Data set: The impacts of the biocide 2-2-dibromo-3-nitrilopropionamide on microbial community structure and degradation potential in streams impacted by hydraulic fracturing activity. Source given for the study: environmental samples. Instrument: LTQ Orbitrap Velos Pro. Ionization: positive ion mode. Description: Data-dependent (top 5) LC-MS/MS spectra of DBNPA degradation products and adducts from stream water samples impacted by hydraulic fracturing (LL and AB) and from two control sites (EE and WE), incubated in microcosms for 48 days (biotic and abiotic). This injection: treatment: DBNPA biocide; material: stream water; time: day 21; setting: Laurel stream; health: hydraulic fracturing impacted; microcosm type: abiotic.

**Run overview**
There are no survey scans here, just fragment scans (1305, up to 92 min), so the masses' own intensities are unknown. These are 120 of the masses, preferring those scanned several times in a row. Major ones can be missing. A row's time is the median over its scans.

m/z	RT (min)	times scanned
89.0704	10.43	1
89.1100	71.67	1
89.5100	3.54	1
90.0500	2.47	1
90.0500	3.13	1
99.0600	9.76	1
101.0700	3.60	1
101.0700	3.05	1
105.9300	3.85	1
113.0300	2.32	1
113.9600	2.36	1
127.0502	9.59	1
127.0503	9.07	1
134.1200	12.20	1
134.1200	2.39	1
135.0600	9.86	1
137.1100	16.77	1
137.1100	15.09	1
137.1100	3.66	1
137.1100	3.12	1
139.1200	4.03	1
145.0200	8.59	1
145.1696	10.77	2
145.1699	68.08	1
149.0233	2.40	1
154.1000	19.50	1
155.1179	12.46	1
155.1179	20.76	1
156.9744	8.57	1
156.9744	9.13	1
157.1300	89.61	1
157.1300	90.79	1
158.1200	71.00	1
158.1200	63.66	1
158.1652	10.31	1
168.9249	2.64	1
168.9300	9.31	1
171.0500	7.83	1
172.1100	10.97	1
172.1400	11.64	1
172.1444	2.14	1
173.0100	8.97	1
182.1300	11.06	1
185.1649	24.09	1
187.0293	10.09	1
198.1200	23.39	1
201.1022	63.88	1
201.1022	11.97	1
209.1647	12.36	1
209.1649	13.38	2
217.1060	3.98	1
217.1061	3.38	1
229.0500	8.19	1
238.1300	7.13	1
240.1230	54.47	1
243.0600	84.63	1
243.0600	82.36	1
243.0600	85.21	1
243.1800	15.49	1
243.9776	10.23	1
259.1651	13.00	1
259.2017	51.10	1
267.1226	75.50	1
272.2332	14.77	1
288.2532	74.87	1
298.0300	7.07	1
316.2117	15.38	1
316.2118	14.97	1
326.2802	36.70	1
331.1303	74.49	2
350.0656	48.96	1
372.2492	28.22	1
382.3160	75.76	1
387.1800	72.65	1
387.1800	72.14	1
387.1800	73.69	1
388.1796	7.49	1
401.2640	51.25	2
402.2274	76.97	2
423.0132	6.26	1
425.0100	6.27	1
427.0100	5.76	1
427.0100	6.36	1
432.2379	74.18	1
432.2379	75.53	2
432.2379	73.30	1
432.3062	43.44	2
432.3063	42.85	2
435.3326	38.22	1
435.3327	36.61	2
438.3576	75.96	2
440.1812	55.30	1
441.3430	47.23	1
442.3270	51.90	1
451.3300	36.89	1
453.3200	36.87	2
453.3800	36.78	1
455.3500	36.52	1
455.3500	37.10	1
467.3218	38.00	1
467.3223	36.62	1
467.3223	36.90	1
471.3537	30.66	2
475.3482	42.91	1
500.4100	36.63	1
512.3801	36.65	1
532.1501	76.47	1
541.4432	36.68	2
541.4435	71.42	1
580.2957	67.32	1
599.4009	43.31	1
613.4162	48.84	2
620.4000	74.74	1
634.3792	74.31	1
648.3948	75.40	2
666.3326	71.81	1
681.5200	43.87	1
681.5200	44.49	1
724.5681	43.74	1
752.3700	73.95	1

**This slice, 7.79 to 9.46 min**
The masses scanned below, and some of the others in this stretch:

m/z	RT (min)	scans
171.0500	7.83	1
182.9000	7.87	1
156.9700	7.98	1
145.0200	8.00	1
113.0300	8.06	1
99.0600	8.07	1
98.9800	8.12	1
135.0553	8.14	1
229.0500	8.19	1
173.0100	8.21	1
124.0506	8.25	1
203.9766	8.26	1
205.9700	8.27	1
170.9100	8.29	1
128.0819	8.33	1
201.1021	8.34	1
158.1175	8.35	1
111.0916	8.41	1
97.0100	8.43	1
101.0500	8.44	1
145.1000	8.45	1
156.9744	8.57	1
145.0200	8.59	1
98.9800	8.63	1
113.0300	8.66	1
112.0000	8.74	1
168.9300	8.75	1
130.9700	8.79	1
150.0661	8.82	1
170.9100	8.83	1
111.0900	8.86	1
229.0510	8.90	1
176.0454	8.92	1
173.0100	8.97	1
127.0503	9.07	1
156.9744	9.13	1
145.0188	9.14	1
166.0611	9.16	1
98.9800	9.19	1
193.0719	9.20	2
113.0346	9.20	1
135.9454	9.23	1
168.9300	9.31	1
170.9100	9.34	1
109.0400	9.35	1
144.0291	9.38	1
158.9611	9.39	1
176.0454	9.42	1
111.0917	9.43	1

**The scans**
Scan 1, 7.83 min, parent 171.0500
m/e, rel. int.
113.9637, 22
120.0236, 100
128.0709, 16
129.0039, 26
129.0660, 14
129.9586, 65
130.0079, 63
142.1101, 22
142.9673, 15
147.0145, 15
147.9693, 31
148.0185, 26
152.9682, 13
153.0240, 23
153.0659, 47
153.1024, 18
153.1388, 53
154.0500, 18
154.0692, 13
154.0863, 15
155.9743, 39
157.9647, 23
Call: Mass differences fit C3H6 to 129.0039.

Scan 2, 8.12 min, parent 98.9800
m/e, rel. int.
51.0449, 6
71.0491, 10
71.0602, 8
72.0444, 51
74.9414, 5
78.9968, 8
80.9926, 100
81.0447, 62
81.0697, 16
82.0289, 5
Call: Unknown.

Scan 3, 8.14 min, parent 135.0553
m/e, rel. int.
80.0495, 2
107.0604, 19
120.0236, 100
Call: The ion is C7H7N2O+. Much of the strong signal is not assigned to this ion.

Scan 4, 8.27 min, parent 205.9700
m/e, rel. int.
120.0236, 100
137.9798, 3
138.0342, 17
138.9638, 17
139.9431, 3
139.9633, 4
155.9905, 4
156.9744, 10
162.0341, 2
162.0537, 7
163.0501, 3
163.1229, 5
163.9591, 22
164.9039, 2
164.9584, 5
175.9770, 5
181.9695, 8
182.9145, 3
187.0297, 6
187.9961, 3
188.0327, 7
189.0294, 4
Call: Mass differences fit C2H2O to 163.9591.

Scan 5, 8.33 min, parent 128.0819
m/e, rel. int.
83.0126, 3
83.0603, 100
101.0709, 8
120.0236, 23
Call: Ion C5H10N3O+, likely [M+H]+ of C5H9N3O; structure open.
Peak assignments:
  101.0709: C4H9N2O+ (HCN lost)
  83.0603: C4H7N2+ (CH3NO lost)
Structure candidates for C5H9N3O [M+H]+, most likely first:
  2-[cyanomethyl(methyl)amino]acetamide, CN(CC#N)CC(N)=O, p=0.08
  2-(cyanomethylamino)propanamide, CC(NCC#N)C(N)=O, p=0.06
  not listed, p=0.86

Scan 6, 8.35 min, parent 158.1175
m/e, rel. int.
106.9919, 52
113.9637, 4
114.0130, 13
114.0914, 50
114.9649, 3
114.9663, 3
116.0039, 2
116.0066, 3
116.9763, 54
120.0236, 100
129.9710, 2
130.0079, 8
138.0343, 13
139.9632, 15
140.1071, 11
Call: Tentative composition C8H16NO2+. Much of the strong signal is not assigned to this ion.

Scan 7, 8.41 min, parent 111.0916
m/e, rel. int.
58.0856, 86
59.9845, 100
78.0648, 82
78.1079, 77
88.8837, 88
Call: Tentative composition C6H11N2+. Much of the strong signal is not assigned to this ion.

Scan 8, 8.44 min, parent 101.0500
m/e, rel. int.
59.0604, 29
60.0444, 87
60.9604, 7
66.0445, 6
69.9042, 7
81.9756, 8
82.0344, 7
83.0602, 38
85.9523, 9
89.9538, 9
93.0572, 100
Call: Not annotated.

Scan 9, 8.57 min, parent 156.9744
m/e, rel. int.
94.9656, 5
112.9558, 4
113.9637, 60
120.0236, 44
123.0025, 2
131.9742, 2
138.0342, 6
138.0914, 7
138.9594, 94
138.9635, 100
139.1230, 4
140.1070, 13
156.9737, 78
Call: Reads as inorganic or metal-containing ion.

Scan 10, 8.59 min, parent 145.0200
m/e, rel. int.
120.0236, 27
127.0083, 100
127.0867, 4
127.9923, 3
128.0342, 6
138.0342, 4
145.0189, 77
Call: Likely aluminium adduct ion: AlC3H6N2O3+.

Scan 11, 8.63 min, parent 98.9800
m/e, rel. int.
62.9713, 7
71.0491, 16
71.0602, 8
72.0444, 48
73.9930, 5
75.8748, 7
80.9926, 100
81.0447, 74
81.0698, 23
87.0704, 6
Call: Unassigned.

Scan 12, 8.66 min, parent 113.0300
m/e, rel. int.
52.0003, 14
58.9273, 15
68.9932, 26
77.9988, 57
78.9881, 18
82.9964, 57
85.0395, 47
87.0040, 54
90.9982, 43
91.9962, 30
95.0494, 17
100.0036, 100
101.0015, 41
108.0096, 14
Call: Not annotated.

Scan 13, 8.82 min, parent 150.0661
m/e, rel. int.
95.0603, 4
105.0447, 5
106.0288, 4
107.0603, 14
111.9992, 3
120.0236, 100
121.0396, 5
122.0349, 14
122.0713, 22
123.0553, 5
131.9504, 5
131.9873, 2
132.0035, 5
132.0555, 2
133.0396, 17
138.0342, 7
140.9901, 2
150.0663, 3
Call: Ion C7H8N3O+, likely [M+H]+ of C7H7N3O; structure open. Much of the strong signal is not assigned to this ion.

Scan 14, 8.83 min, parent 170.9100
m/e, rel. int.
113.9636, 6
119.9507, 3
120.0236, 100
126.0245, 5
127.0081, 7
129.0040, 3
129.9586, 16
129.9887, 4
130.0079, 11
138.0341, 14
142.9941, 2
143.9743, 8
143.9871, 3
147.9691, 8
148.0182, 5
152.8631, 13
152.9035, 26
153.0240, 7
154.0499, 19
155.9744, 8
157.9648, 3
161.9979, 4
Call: Reads as inorganic or metal-containing ion. A better scan would help confirm this.

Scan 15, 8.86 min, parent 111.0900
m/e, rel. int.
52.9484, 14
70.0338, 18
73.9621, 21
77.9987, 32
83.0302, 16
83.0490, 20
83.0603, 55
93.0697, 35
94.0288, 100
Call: Fragments with one fitting formula: 83.0603 C4H7N2+.

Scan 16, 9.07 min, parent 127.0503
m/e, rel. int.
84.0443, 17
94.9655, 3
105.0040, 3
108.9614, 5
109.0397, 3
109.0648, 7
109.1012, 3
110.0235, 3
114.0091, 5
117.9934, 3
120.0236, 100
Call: Ion C5H7N2O2+, likely [M+H]+ of C5H6N2O2; structure open. Much of the strong signal is not assigned to this ion.

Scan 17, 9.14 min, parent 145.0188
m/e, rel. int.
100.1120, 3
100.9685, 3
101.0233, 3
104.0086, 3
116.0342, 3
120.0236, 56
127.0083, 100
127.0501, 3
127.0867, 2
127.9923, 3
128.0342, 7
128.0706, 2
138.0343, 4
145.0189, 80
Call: Likely aluminium adduct ion: AlC3H6N2O3+.

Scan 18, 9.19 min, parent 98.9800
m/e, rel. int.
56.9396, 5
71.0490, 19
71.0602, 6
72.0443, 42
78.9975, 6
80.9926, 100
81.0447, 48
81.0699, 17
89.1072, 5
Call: Unknown.

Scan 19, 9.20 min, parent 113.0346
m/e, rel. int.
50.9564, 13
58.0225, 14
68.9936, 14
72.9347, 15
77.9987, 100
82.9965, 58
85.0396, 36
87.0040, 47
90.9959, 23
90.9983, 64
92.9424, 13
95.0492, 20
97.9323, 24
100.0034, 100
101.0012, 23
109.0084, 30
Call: Tentative composition C4H5N2O2+. Much of the strong signal is not assigned to this ion.

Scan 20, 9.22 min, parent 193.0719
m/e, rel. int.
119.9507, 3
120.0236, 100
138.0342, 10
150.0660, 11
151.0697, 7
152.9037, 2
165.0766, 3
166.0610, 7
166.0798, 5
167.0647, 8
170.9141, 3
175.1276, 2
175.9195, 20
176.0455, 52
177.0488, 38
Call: Ion C8H9N4O2+, likely [M+H]+ of C8H8N4O2; structure open. Much of the strong signal is not assigned to this ion.

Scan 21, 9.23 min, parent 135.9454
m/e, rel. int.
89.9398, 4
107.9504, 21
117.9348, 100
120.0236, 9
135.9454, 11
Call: Reads as inorganic or metal-containing ion.

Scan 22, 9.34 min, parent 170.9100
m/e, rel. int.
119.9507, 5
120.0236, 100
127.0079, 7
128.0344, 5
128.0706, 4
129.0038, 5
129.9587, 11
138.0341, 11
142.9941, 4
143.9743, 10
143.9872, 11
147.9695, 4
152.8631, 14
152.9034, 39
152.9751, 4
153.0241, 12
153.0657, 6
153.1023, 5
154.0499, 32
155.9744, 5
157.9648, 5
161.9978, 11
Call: Reads as inorganic or metal-containing ion.

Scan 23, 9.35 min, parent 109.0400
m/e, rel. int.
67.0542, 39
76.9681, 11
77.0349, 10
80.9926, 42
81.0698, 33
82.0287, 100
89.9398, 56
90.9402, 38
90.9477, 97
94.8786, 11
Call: Mass differences fit HCN to 82.0287. Fragments with one fitting formula: 82.0287 C4H4NO+.

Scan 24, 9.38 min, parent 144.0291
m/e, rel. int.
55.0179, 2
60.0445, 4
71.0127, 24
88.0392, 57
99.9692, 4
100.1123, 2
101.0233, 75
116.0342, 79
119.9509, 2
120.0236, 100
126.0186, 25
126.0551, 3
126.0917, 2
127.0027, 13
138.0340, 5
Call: Ion C5H6NO4+, likely [M+H]+ of C5H5NO4; structure open.
Peak assignments:
  127.0027: C5H3O4+ (NH3 lost)
  126.0186: C5H4NO3+ (H2O lost)
  116.0342: C4H6NO3+ (CO lost)
  101.0233: C4H5O3+ (HNCO lost)
  88.0392: C3H6NO2+ (C2O2 lost)
  71.0127: C3H3O2+ (C2H3NO2 lost)
  60.0445: C2H6NO+ (C3O3 lost)

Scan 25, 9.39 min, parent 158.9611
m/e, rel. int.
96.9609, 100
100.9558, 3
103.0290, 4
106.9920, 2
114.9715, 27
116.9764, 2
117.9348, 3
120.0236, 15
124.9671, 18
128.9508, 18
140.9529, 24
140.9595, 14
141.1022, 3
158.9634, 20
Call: Reads as inorganic or metal-containing ion.

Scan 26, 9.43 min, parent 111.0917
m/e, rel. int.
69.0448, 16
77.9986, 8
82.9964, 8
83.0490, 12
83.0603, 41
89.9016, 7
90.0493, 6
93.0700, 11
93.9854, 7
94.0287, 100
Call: The ion is C6H11N2+. Much of the strong signal is not assigned to this ion.

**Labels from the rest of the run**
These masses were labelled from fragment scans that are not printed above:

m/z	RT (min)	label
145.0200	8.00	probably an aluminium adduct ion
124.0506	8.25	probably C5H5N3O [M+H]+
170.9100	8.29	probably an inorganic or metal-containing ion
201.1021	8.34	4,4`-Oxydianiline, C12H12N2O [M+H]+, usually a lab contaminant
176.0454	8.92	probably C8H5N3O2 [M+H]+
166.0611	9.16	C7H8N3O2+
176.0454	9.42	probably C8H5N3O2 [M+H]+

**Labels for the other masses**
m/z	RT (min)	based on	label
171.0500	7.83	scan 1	no label
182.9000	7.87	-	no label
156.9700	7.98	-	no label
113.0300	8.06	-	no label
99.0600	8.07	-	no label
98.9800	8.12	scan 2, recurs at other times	no label (perhaps background, or a peak's tail)
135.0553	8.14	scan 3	probably C7H7N2O+ (the spectrum may be mixed)
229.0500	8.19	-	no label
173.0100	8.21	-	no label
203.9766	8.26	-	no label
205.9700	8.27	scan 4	no label
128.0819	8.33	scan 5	probably C5H9N3O [M+H]+
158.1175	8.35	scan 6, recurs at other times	tentatively C8H16NO2+ (the spectrum may be mixed) (perhaps background, or a peak's tail)
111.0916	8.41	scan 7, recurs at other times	tentatively C6H11N2+ (the spectrum may be mixed) (perhaps background, or a peak's tail)
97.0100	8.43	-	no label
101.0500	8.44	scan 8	no label
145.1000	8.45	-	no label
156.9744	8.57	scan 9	probably an inorganic or metal-containing ion
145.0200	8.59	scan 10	probably an aluminium adduct ion
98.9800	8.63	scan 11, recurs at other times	no label (perhaps background, or a peak's tail)
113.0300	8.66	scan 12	no label
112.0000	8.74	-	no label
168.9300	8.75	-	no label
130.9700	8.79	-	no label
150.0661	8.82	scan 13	probably C7H7N3O [M+H]+ (the spectrum may be mixed)
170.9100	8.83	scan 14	probably an inorganic or metal-containing ion
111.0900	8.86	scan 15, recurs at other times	no label (perhaps background, or a peak's tail)
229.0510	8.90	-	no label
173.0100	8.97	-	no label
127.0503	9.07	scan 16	probably C5H6N2O2 [M+H]+ (the spectrum may be mixed)
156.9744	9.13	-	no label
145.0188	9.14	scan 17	probably an aluminium adduct ion
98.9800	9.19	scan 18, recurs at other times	no label (perhaps background, or a peak's tail)
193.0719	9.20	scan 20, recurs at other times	probably C8H8N4O2 [M+H]+ (the spectrum may be mixed) (perhaps background, or a peak's tail)
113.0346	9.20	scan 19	tentatively C4H5N2O2+ (the spectrum may be mixed)
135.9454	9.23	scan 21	probably an inorganic or metal-containing ion
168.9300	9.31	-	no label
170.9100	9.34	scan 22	probably an inorganic or metal-containing ion
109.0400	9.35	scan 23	no label
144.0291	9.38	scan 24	probably C5H5NO4 [M+H]+
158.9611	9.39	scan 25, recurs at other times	probably an inorganic or metal-containing ion (perhaps background, or a peak's tail)
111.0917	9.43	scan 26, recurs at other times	probably C6H11N2+ (the spectrum may be mixed) (perhaps background, or a peak's tail)